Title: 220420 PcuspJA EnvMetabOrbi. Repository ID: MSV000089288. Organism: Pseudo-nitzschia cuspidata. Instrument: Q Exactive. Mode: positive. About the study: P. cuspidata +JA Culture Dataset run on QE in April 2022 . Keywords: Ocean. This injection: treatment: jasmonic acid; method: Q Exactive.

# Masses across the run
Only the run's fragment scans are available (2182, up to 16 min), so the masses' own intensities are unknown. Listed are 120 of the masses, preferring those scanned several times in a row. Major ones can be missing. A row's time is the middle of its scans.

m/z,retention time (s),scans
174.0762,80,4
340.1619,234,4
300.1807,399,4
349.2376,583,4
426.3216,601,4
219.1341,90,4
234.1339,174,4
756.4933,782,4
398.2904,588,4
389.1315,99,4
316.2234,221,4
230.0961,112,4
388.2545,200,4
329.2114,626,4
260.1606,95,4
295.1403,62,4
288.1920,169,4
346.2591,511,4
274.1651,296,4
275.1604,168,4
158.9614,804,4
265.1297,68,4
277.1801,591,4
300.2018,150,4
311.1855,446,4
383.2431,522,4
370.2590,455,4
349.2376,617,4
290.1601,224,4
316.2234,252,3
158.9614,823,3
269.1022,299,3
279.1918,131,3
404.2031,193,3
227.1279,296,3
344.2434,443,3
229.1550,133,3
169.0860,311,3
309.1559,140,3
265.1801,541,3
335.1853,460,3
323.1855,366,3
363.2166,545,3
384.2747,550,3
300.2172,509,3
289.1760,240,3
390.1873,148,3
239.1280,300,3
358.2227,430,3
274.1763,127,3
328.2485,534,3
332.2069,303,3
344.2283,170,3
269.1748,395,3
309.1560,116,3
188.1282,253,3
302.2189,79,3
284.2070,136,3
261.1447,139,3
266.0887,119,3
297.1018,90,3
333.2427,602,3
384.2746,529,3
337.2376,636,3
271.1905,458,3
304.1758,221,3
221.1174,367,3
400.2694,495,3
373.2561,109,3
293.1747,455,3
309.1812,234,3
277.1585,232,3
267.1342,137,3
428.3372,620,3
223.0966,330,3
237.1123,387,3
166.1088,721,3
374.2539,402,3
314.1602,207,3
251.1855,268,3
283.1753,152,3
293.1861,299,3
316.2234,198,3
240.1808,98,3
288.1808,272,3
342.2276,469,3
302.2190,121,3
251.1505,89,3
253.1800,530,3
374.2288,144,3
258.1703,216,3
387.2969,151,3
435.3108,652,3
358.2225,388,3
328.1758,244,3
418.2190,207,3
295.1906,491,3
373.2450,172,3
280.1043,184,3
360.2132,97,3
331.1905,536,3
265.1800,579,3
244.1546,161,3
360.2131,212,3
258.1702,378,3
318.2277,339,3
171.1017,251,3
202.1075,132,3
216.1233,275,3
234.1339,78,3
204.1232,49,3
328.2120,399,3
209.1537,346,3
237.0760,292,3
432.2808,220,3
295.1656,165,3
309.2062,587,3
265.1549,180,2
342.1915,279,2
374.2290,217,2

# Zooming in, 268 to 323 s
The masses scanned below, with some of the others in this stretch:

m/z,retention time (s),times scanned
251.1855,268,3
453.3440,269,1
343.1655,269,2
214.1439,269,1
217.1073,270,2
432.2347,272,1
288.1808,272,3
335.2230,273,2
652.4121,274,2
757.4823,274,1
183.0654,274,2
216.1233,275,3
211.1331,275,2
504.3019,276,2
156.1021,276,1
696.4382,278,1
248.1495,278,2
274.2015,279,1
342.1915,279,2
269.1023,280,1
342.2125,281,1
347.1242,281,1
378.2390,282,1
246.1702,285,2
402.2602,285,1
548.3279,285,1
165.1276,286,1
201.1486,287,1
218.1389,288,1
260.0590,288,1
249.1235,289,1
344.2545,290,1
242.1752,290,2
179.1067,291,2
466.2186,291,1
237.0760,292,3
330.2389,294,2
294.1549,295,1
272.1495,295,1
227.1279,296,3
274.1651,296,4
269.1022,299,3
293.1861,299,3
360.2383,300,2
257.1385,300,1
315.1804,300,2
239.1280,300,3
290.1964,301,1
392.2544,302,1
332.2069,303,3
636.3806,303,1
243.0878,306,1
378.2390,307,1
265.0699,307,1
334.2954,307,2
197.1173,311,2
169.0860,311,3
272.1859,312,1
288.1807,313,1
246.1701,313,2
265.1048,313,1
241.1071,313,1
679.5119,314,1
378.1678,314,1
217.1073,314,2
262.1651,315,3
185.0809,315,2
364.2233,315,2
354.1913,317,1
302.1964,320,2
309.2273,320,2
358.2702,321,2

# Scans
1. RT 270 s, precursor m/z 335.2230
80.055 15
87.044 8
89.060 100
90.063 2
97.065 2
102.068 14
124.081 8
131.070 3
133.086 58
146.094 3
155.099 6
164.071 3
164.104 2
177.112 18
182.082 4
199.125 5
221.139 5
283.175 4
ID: Likely formula C20H30O4 ([M+H]+, ion C20H31O4+). Estimated probability 0.78.
Possible structures for C20H30O4 [M+H]+ (probability):
  28% Prostaglandin J2, CCCCCC(O)C=CC1C(=O)C=CC1CC=CCCCC(=O)O
  72% something else
Assigned peaks:
  87.044 C4H7O2+

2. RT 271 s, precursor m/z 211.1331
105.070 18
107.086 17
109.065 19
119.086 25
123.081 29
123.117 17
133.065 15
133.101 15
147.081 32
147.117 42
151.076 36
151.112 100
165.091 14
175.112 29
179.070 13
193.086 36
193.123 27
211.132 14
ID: Likely formula C12H18O3 ([M+H]+, ion C12H19O3+). Estimated probability 0.85.
Possible structures for C12H18O3 [M+H]+ (probability):
  14% Jasmonic acid, CCC=CCC1C(=O)CCC1CC(=O)O
  86% something else
Assigned peaks:
  105.070 C8H9+
  107.086 C8H11+
  109.065 C7H9O+
  119.086 C9H11+
  123.117 C9H15+
  133.065 C9H9O+
  147.081 C10H11O+
  147.117 C11H15+
  151.076 C9H11O2+
  151.112 C10H15O+
  165.091 C10H13O2+
  175.112 C12H15O+
  193.123 C12H17O2+
  211.132 C12H19O3+ precursor

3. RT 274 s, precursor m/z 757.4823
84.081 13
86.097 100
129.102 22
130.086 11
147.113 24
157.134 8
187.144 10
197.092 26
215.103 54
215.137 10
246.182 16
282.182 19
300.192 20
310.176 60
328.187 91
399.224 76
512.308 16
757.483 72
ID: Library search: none. Formula: undetermined. Low-mass fragments fit 157.134 C8H17N2O+, 147.113 C6H15N2O2+, 130.086 C6H12NO2+, 129.102 C6H13N2O+, 86.097 C5H12N+, 84.081 C5H10N+. Possible markers: 86.097 (leucine or isoleucine immonium).

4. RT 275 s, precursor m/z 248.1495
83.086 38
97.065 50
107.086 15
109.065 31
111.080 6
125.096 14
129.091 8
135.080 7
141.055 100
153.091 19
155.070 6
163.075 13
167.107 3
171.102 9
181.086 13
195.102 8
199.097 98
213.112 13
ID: Likely formula C11H18O5 ([M+NH4]+, ion C11H22NO5+). Estimated probability 0.99.
Assigned peaks:
  83.086 C6H11+
  97.065 C6H9O+
  107.086 C8H11+
  109.065 C7H9O+
  111.080 C7H11O+
  125.096 C8H13O+
  129.091 C7H13O2+
  135.080 C9H11O+
  153.091 C9H13O2+
  155.070 C8H11O3+
  163.075 C10H11O2+
  171.102 C9H15O3+
  181.086 C10H13O3+
  195.102 C11H15O3+
  199.097 C10H15O4+
  213.112 C11H17O4+

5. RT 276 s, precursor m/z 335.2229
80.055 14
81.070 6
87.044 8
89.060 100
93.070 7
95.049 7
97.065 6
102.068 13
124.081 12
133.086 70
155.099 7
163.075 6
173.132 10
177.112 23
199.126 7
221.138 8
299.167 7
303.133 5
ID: Best ion formula, uncertain: C20H31O4+. Estimated probability 0.80.
Assigned peaks:
  81.070 C6H9+
  87.044 C4H7O2+
  93.070 C7H9+
  95.049 C6H7O+
  97.065 C6H9O+
  163.075 C10H11O2+
  173.132 C13H17+

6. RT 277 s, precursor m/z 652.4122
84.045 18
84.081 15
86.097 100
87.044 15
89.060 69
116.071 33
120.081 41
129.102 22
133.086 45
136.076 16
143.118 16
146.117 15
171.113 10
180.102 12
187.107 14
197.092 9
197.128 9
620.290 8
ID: Best ion formula, uncertain: C28H62NO15+. Estimated probability 0.74.
Assigned peaks:
  87.044 C4H7O2+
  89.060 C4H9O2+
  180.102 C10H14NO2+

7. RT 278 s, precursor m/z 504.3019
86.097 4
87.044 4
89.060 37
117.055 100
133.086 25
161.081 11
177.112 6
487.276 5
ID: [M+NH4]+ of C21H42O12, probably COC(=O)COCCOCCOCCOCCOCCOCCOCCOCCOCCO. Estimated probability 0.78.
Possible structures for C21H42O12 [M+NH4]+ (probability):
  78% COC(=O)COCCOCCOCCOCCOCCOCCOCCOCCOCCO
  22% something else
Assigned peaks:
  89.060 C4H9O2+ (piece *CCOCCO)
  117.055 C5H9O3+
  161.081 C7H13O4+
  177.112 C8H17O4+ (piece *CCOCCOCCOCCO)
  487.276 C21H43O12+

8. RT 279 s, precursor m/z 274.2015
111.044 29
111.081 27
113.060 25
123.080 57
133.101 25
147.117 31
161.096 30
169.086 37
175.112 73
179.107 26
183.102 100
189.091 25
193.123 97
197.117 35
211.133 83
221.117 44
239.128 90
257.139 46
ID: The ion is C14H28NO4+. Estimated probability 0.92.
Assigned peaks:
  111.044 C6H7O2+
  111.081 C7H11O+
  113.060 C6H9O2+
  147.117 C11H15+
  161.096 C11H13O+
  175.112 C12H15O+
  179.107 C11H15O2+
  193.123 C12H17O2+
  197.117 C11H17O3+
  211.133 C12H19O3+

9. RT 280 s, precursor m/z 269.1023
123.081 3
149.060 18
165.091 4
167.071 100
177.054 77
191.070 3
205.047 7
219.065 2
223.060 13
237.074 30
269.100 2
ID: Likely formula C13H16O6 ([M+H]+, ion C13H17O6+). Estimated probability 0.85.
Assigned peaks:
  149.060 C9H9O2+
  167.071 C9H11O3+
  177.054 C10H9O3+
  223.060 C11H11O5+
  269.100 C13H17O6+ precursor

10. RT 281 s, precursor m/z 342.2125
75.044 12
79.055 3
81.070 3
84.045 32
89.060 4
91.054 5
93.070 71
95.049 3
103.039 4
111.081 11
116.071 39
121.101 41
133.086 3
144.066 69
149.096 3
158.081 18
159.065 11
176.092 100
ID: Best ion formula, uncertain: C14H32NO8+. This ion alone may not settle the call. Estimated probability 0.87.
Assigned peaks:
  75.044 C3H7O2+
  84.045 C4H6NO+
  89.060 C4H9O2+
  91.054 C7H7+
  93.070 C7H9+
  111.081 C7H11O+
  116.071 C5H10NO2+
  144.066 C6H10NO3+
  158.081 C7H12NO3+
  159.065 C7H11O4+
  176.092 C7H14NO4+

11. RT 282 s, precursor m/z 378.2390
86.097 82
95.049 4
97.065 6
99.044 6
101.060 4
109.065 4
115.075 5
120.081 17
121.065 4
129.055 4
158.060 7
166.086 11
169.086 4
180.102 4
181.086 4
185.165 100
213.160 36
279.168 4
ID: Tentatively Ile-Val-Phe, CCC(C)C(N)C(=O)NC(C(=O)NC(Cc1ccccc1)C(=O)O)C(C)C or a related isomer (C20H31N3O4, [M+H]+). Estimated probability 0.52. Likely class: Polypeptides.
Possible structures for C20H31N3O4 [M+H]+ (probability):
  12% Ile-Val-Phe, CCC(C)C(N)C(=O)NC(C(=O)NC(Cc1ccccc1)C(=O)O)C(C)C
  10% Leu-Val-Phe, CC(C)CC(N)C(=O)NC(C(=O)NC(Cc1ccccc1)C(=O)O)C(C)C
  7% Val-Leu-Phe, CC(C)CC(NC(=O)C(N)C(C)C)C(=O)NC(Cc1ccccc1)C(=O)O
  6% Val-Ile-Phe, CCC(C)C(NC(=O)C(N)C(C)C)C(=O)NC(Cc1ccccc1)C(=O)O
  65% something else
Assigned peaks:
  86.097 C5H12N+
  97.065 C6H9O+
  99.044 C5H7O2+
  109.065 C7H9O+
  115.075 C6H11O2+
  120.081 C8H10N+
  158.060 C10H8NO+
  166.086 C9H12NO2+
  180.102 C10H14NO2+
  181.086 C10H13O3+
  185.165 C10H21N2O+
  213.160 C11H21N2O2+

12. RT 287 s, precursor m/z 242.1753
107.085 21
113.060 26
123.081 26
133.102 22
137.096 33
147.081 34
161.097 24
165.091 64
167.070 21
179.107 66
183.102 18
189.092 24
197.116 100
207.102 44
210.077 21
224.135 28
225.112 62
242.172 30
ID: Likely formula C13H20O3 ([M+NH4]+, ion C13H24NO3+). Estimated probability 0.84.
Assigned peaks:
  107.085 C8H11+
  113.060 C6H9O2+
  147.081 C10H11O+
  161.097 C11H13O+
  165.091 C10H13O2+
  179.107 C11H15O2+
  183.102 C10H15O3+

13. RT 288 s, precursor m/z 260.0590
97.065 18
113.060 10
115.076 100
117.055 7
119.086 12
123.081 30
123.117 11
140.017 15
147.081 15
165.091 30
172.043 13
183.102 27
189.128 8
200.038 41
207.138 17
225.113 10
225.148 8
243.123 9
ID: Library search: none. Formula candidates: C10H14NO5S+ 0.46. Losses from the precursor: C2H4O2 to 200.038. Low-mass fragments fit 165.091 C10H13O2+, 119.086 C9H11+, 117.055 C5H9O3+, 115.076 C6H11O2+, 113.060 C6H9O2+, 97.065 C6H9O+.

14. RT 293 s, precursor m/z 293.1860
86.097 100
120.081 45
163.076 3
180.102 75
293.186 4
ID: [M+H]+ of C16H24N2O3; probably COC(=O)C(Cc1ccccc1)NC(=O)C(N)CC(C)C or a near isomer. Estimated probability 0.70.
Assigned peaks:
  86.097 C5H12N+
  120.081 C8H10N+
  180.102 C10H14NO2+
  293.186 C16H25N2O3+ precursor

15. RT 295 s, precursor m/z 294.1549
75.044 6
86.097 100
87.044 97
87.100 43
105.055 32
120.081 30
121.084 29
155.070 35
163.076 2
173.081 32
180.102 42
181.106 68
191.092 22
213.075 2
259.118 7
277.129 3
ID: Best ion formula, uncertain: C12H24NO7+. Estimated probability 0.84.
Assigned peaks:
  75.044 C3H7O2+
  86.097 C5H12N+
  87.044 C4H7O2+
  105.055 C4H9O3+
  120.081 C8H10N+
  155.070 C8H11O3+
  173.081 C8H13O4+
  180.102 C10H14NO2+
  191.092 C8H15O5+
  259.118 C12H19O6+

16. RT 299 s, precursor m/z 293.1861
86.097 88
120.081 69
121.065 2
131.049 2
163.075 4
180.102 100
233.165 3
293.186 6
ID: [M+H]+ of C16H24N2O3; probably COC(=O)C(Cc1ccccc1)NC(=O)C(N)CC(C)C or a near isomer. Estimated probability 0.70.
Assigned peaks:
  86.097 C5H12N+
  120.081 C8H10N+
  180.102 C10H14NO2+
  293.186 C16H25N2O3+ precursor

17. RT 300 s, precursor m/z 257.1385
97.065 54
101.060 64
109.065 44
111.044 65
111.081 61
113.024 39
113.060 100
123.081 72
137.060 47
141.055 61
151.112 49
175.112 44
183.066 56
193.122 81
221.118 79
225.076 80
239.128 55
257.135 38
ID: Likely formula C13H20O5 ([M+H]+, ion C13H21O5+). Estimated probability 0.86.
Assigned peaks:
  97.065 C6H9O+
  101.060 C5H9O2+
  109.065 C7H9O+
  111.044 C6H7O2+
  111.081 C7H11O+
  113.024 C5H5O3+
  113.060 C6H9O2+
  137.060 C8H9O2+
  141.055 C7H9O3+
  151.112 C10H15O+
  175.112 C12H15O+
  183.066 C9H11O4+
  193.122 C12H17O2+
  221.118 C13H17O3+
  239.128 C13H19O4+

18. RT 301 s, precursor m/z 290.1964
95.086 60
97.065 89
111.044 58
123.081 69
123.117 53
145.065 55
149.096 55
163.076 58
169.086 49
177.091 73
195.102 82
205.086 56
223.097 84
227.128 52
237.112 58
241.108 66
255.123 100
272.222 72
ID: The ion is C14H28NO5+. This ion alone may not settle the call. Estimated probability 0.97.
Assigned peaks:
  95.086 C7H11+
  97.065 C6H9O+
  111.044 C6H7O2+
  123.117 C9H15+
  145.065 C10H9O+
  149.096 C10H13O+
  177.091 C11H13O2+
  195.102 C11H15O3+
  227.128 C12H19O4+

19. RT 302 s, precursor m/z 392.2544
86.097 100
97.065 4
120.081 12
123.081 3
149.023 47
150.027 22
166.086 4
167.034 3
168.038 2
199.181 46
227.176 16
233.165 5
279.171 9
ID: Tentatively Leu-Leu-Phe, CC(C)CC(N)C(=O)NC(CC(C)C)C(=O)NC(Cc1ccccc1)C(=O)O or a related isomer (C21H33N3O4, [M+H]+). Estimated probability 0.52. Likely class: Polypeptides.
Possible structures for C21H33N3O4 [M+H]+ (probability):
  23% Leu-Leu-Phe, CC(C)CC(N)C(=O)NC(CC(C)C)C(=O)NC(Cc1ccccc1)C(=O)O
  10% Leu-Ile-Phe, CCC(C)C(NC(=O)C(N)CC(C)C)C(=O)NC(Cc1ccccc1)C(=O)O
  6% Ile-Leu-Phe, CCC(C)C(N)C(=O)NC(CC(C)C)C(=O)NC(Cc1ccccc1)C(=O)O
  6% Ile-Ile-Phe, CCC(C)C(N)C(=O)NC(C(=O)NC(Cc1ccccc1)C(=O)O)C(C)CC
  55% something else
Assigned peaks:
  86.097 C5H12N+
  120.081 C8H10N+
  149.023 C8H5O3+
  166.086 C9H12NO2+
  199.181 C11H23N2O+
  227.176 C12H23N2O2+
  233.165 C14H21N2O+
  279.171 C15H23N2O3+

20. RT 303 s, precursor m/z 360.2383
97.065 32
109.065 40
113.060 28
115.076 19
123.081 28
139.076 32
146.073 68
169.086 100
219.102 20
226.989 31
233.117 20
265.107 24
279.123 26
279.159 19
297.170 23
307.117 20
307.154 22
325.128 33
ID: Best ion formula, uncertain: C18H34NO6+. Estimated probability 0.57.
Assigned peaks:
  97.065 C6H9O+
  109.065 C7H9O+
  113.060 C6H9O2+
  115.076 C6H11O2+
  139.076 C8H11O2+
  146.073 C10H10O+•
  169.086 C9H13O3+
  279.159 C16H23O4+
  297.170 C16H25O5+

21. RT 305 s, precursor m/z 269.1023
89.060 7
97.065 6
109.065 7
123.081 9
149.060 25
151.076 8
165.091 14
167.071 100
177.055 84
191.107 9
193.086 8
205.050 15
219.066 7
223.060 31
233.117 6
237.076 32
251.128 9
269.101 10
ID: Likely formula C13H16O6 ([M+H]+, ion C13H17O6+). Estimated probability 0.83.
Assigned peaks:
  89.060 C4H9O2+
  97.065 C6H9O+
  109.065 C7H9O+
  149.060 C9H9O2+
  151.076 C9H11O2+
  165.091 C10H13O2+
  167.071 C9H11O3+
  177.055 C10H9O3+
  191.107 C12H15O2+
  193.086 C11H13O3+
  205.050 C11H9O4+
  219.066 C12H11O4+
  223.060 C11H11O5+
  237.076 C12H13O5+
  269.101 C13H17O6+ precursor

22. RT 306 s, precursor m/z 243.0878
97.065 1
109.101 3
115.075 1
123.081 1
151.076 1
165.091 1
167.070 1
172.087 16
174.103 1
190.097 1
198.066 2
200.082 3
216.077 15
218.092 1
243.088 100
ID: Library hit: lumichrome; C12H10N4O2; [M+H]+; Cc1cc2nc3nc(O)nc(O)c3nc2cc1C. No standard was run, so an isomer is possible.
Assigned peaks:
  172.087 C10H10N3+
  198.066 C11H8N3O+
  200.082 C11H10N3O+
  216.077 C11H10N3O2+
  243.088 C12H11N4O2+ precursor

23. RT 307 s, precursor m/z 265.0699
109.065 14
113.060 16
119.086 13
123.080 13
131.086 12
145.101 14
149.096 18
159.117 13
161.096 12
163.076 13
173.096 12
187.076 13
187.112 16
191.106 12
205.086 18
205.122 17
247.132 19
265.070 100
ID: Comes out with scan 22, and the two masses fit one molecule, C12H10N4O2, as [M+H]+ there and [M+Na]+ here. The ion is then C12H10N4NaO2+.

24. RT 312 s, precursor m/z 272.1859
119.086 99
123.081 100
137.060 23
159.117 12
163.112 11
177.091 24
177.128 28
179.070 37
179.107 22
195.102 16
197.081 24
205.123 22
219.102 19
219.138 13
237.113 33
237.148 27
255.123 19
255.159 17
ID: Best ion formula, uncertain: C14H26NO4+. Estimated probability 0.85.
Assigned peaks:
  119.086 C9H11+
  137.060 C8H9O2+
  159.117 C12H15+
  163.112 C11H15O+
  177.091 C11H13O2+
  177.128 C12H17O+
  179.107 C11H15O2+
  195.102 C11H15O3+
  205.123 C13H17O2+
  219.138 C14H19O2+
  237.148 C14H21O3+
  255.159 C14H23O4+

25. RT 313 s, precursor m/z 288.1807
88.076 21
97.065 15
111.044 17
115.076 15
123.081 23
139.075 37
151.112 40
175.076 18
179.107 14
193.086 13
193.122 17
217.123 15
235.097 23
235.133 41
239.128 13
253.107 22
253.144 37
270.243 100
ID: Best ion formula, uncertain: C14H26NO5+. Estimated probability 0.85.
Assigned peaks:
  88.076 C4H10NO+
  97.065 C6H9O+
  111.044 C6H7O2+
  115.076 C6H11O2+
  139.075 C8H11O2+
  151.112 C10H15O+
  175.076 C11H11O2+
  179.107 C11H15O2+
  193.086 C11H13O3+
  193.122 C12H17O2+
  217.123 C14H17O2+
  235.133 C14H19O3+
  239.128 C13H19O4+
  253.144 C14H21O4+

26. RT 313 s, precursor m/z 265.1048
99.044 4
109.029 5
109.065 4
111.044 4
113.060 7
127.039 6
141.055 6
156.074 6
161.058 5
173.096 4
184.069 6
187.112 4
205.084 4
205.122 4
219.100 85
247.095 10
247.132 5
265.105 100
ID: Likely formula C12H18O5 ([M+Na]+, ion C12H18NaO5+). Estimated probability 0.75.
Assigned peaks:
  99.044 C5H7O2+
  109.029 C6H5O2+
  109.065 C7H9O+
  111.044 C6H7O2+
  113.060 C6H9O2+
  127.039 C6H7O3+
  141.055 C7H9O3+
  161.058 C8H10NaO2+
  173.096 C12H13O+
  205.084 C10H14NaO3+
  219.100 C11H16NaO3+
  247.095 C12H16NaO4+
  265.105 C12H18NaO5+ precursor

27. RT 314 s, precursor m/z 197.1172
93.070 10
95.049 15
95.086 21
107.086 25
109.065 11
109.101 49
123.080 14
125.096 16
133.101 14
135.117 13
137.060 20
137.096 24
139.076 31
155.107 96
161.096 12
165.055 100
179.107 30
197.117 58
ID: Likely formula C11H16O3 ([M+H]+, ion C11H17O3+). Estimated probability 0.83.
Assigned peaks:
  93.070 C7H9+
  95.049 C6H7O+
  95.086 C7H11+
  107.086 C8H11+
  109.065 C7H9O+
  109.101 C8H13+
  125.096 C8H13O+
  135.117 C10H15+
  137.060 C8H9O2+
  139.076 C8H11O2+
  155.107 C9H15O2+
  161.096 C11H13O+
  179.107 C11H15O2+
  197.117 C11H17O3+ precursor

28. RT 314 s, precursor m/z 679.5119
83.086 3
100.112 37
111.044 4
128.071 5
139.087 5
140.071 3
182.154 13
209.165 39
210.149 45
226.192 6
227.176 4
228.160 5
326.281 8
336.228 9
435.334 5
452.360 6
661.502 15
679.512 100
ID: Tentatively O=C1CCCCC(=O)NCCCCCCNC(=O)CCCCC(=O)NCCCCCCNC(=O)CCCCC(=O)NCCCCCCN1 or a related isomer (C36H66N6O6, [M+H]+). Estimated probability 0.51.
Possible structures for C36H66N6O6 [M+H]+ (probability):
  35% O=C1CCCCC(=O)NCCCCCCNC(=O)CCCCC(=O)NCCCCCCNC(=O)CCCCC(=O)NCCCCCCN1
  65% something else
Assigned peaks:
  83.086 C6H11+
  100.112 C6H14N+
  111.044 C6H7O2+
  128.071 C6H10NO2+
  139.087 C7H11N2O+
  140.071 C7H10NO2+
  182.154 C11H20NO+
  209.165 C12H21N2O+
  210.149 C12H20NO2+
  226.192 C12H24N3O+
  227.176 C12H23N2O2+
  228.160 C12H22NO3+
  326.281 C18H36N3O2+
  336.228 C18H30N3O3+
  435.334 C24H43N4O3+
  452.360 C24H46N5O3+
  661.502 C36H65N6O5+
  679.512 C36H67N6O6+ precursor

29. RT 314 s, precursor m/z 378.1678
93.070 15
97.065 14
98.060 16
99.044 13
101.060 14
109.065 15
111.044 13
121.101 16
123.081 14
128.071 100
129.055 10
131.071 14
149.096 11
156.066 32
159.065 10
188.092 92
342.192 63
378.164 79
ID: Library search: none. Formula: undetermined. Losses from the precursor: HCl to 342.192. Low-mass fragments fit 159.065 C7H11O4+, 156.066 C7H10NO3+, 149.096 C10H13O+, 131.071 C6H11O3+, 129.055 C6H9O3+, 128.071 C6H10NO2+, 111.044 C6H7O2+, 109.065 C7H9O+, 101.060 C5H9O2+, 99.044 C5H7O2+, 98.060 C5H8NO+, 97.065 C6H9O+, 93.070 C7H9+.

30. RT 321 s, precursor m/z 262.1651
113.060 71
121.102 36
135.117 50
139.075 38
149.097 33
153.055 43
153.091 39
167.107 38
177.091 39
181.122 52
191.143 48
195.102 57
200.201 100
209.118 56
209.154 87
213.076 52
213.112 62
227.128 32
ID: Likely formula C12H20O5 ([M+NH4]+, ion C12H24NO5+). Estimated probability 0.96.
Assigned peaks:
  113.060 C6H9O2+
  135.117 C10H15+
  139.075 C8H11O2+
  149.097 C10H13O+
  153.091 C9H13O2+
  167.107 C10H15O2+
  177.091 C11H13O2+
  181.122 C11H17O2+
  195.102 C11H15O3+
  209.118 C12H17O3+
  213.112 C11H17O4+
  227.128 C12H19O4+

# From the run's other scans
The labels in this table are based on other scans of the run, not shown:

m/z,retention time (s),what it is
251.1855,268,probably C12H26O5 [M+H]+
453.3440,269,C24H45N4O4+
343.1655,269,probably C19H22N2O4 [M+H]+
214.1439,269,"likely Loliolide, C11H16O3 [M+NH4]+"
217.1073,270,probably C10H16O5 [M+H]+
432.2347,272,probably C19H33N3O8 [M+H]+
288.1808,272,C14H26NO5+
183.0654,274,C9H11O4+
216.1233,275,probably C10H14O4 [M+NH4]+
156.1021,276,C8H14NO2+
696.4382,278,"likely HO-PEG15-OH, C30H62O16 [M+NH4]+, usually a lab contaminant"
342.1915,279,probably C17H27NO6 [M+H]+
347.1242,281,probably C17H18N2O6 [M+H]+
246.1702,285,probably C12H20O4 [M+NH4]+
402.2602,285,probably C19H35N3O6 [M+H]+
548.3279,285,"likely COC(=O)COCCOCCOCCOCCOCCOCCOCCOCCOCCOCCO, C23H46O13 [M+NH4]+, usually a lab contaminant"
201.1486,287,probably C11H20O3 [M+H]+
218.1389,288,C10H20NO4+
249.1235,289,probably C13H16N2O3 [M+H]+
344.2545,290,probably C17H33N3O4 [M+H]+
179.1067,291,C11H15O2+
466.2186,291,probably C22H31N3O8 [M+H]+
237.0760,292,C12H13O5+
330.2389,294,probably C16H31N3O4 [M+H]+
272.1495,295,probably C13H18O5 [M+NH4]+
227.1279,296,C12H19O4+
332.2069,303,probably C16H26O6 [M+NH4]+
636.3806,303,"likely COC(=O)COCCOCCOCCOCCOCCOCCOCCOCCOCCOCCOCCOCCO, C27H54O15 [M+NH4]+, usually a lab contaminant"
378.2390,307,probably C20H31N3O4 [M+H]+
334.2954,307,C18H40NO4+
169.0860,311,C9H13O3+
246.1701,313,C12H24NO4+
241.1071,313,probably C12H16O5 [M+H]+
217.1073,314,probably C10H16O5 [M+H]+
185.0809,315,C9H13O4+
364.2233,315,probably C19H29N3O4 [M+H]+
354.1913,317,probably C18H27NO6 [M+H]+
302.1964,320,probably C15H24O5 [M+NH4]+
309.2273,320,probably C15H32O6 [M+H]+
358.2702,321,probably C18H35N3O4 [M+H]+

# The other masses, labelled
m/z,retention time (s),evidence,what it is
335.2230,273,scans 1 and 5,probably C20H30O4 [M+H]+
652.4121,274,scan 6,"tentatively C28H62NO15+, in a PEG-type series, so probably a contaminant"
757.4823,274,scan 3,unknown
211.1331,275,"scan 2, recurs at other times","probably C12H18O3 [M+H]+ (perhaps background, or a peak's tail)"
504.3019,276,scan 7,"likely COC(=O)COCCOCCOCCOCCOCCOCCOCCOCCOCCO, C21H42O12 [M+NH4]+, usually a lab contaminant"
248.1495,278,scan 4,probably C11H18O5 [M+NH4]+
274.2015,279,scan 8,C14H28NO4+
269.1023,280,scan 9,probably C13H16O6 [M+H]+
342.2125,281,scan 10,tentatively C14H32NO8+
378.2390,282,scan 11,"tentatively Ile-Val-Phe or an isomer, C20H31N3O4 [M+H]+"
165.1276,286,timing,probably [M+H-2H2O]+ of the molecule that gives 201.1486 (C11H20O3)
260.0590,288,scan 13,unknown
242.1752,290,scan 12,probably C13H20O3 [M+NH4]+
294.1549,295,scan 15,tentatively C12H24NO7+
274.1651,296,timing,probably [M+NH4]+ of the molecule that gives 257.1385 (C13H20O5)
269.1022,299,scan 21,probably C13H16O6 [M+H]+
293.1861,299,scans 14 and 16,"likely COC(=O)C(Cc1ccccc1)NC(=O)C(N)CC(C)C or an isomer, C16H24N2O3 [M+H]+"
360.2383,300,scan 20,tentatively C18H34NO6+
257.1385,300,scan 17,probably C13H20O5 [M+H]+
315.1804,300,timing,probably [M+H]+ of the molecule that gives 332.2069 (C16H26O6)
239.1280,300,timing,probably [M+H-H2O]+ of the molecule that gives 257.1385 (C13H20O5)
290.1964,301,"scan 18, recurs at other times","probably C14H28NO5+ (perhaps background, or a peak's tail)"
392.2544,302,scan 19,"tentatively Leu-Leu-Phe or an isomer, C21H33N3O4 [M+H]+"
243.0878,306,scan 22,"putatively lumichrome, C12H10N4O2 [M+H]+"
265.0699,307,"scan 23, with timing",probably [M+Na]+ of the molecule that gives 243.0878 (putatively lumichrome)
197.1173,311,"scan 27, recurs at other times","probably C11H16O3 [M+H]+ (perhaps background, or a peak's tail)"
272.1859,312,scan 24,tentatively C14H26NO4+
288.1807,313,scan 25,tentatively C14H26NO5+
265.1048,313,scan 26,probably C12H18O5 [M+Na]+
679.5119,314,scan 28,"tentatively O=C1CCCCC(=O)NCCCCCCNC(=O)CCCCC(=O)NCCCCCCNC(=O)CCCCC(=O)NCCCCCCN1 or an isomer, C36H66N6O6 [M+H]+, usually a lab contaminant"
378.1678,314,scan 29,unknown
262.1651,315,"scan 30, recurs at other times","probably C12H20O5 [M+NH4]+ (perhaps background, or a peak's tail)"

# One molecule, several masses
- At 287 s, 2 masses probably come from one molecule, C11H20O3: 201.1486 [M+H]+ and 165.1276 [M+H-2H2O]+.
- At 300 s, 3 masses probably come from one molecule, C13H20O5: 257.1385 [M+H]+, 274.1651 [M+NH4]+ and 239.1280 [M+H-H2O]+.
- At 303 s, 2 masses probably come from one molecule, C16H26O6: 332.2069 [M+NH4]+ and 315.1804 [M+H]+.
- At 306 s, 2 masses probably come from one molecule, putatively lumichrome (C12H10N4O2): 243.0878 [M+H]+ and 265.0699 [M+Na]+.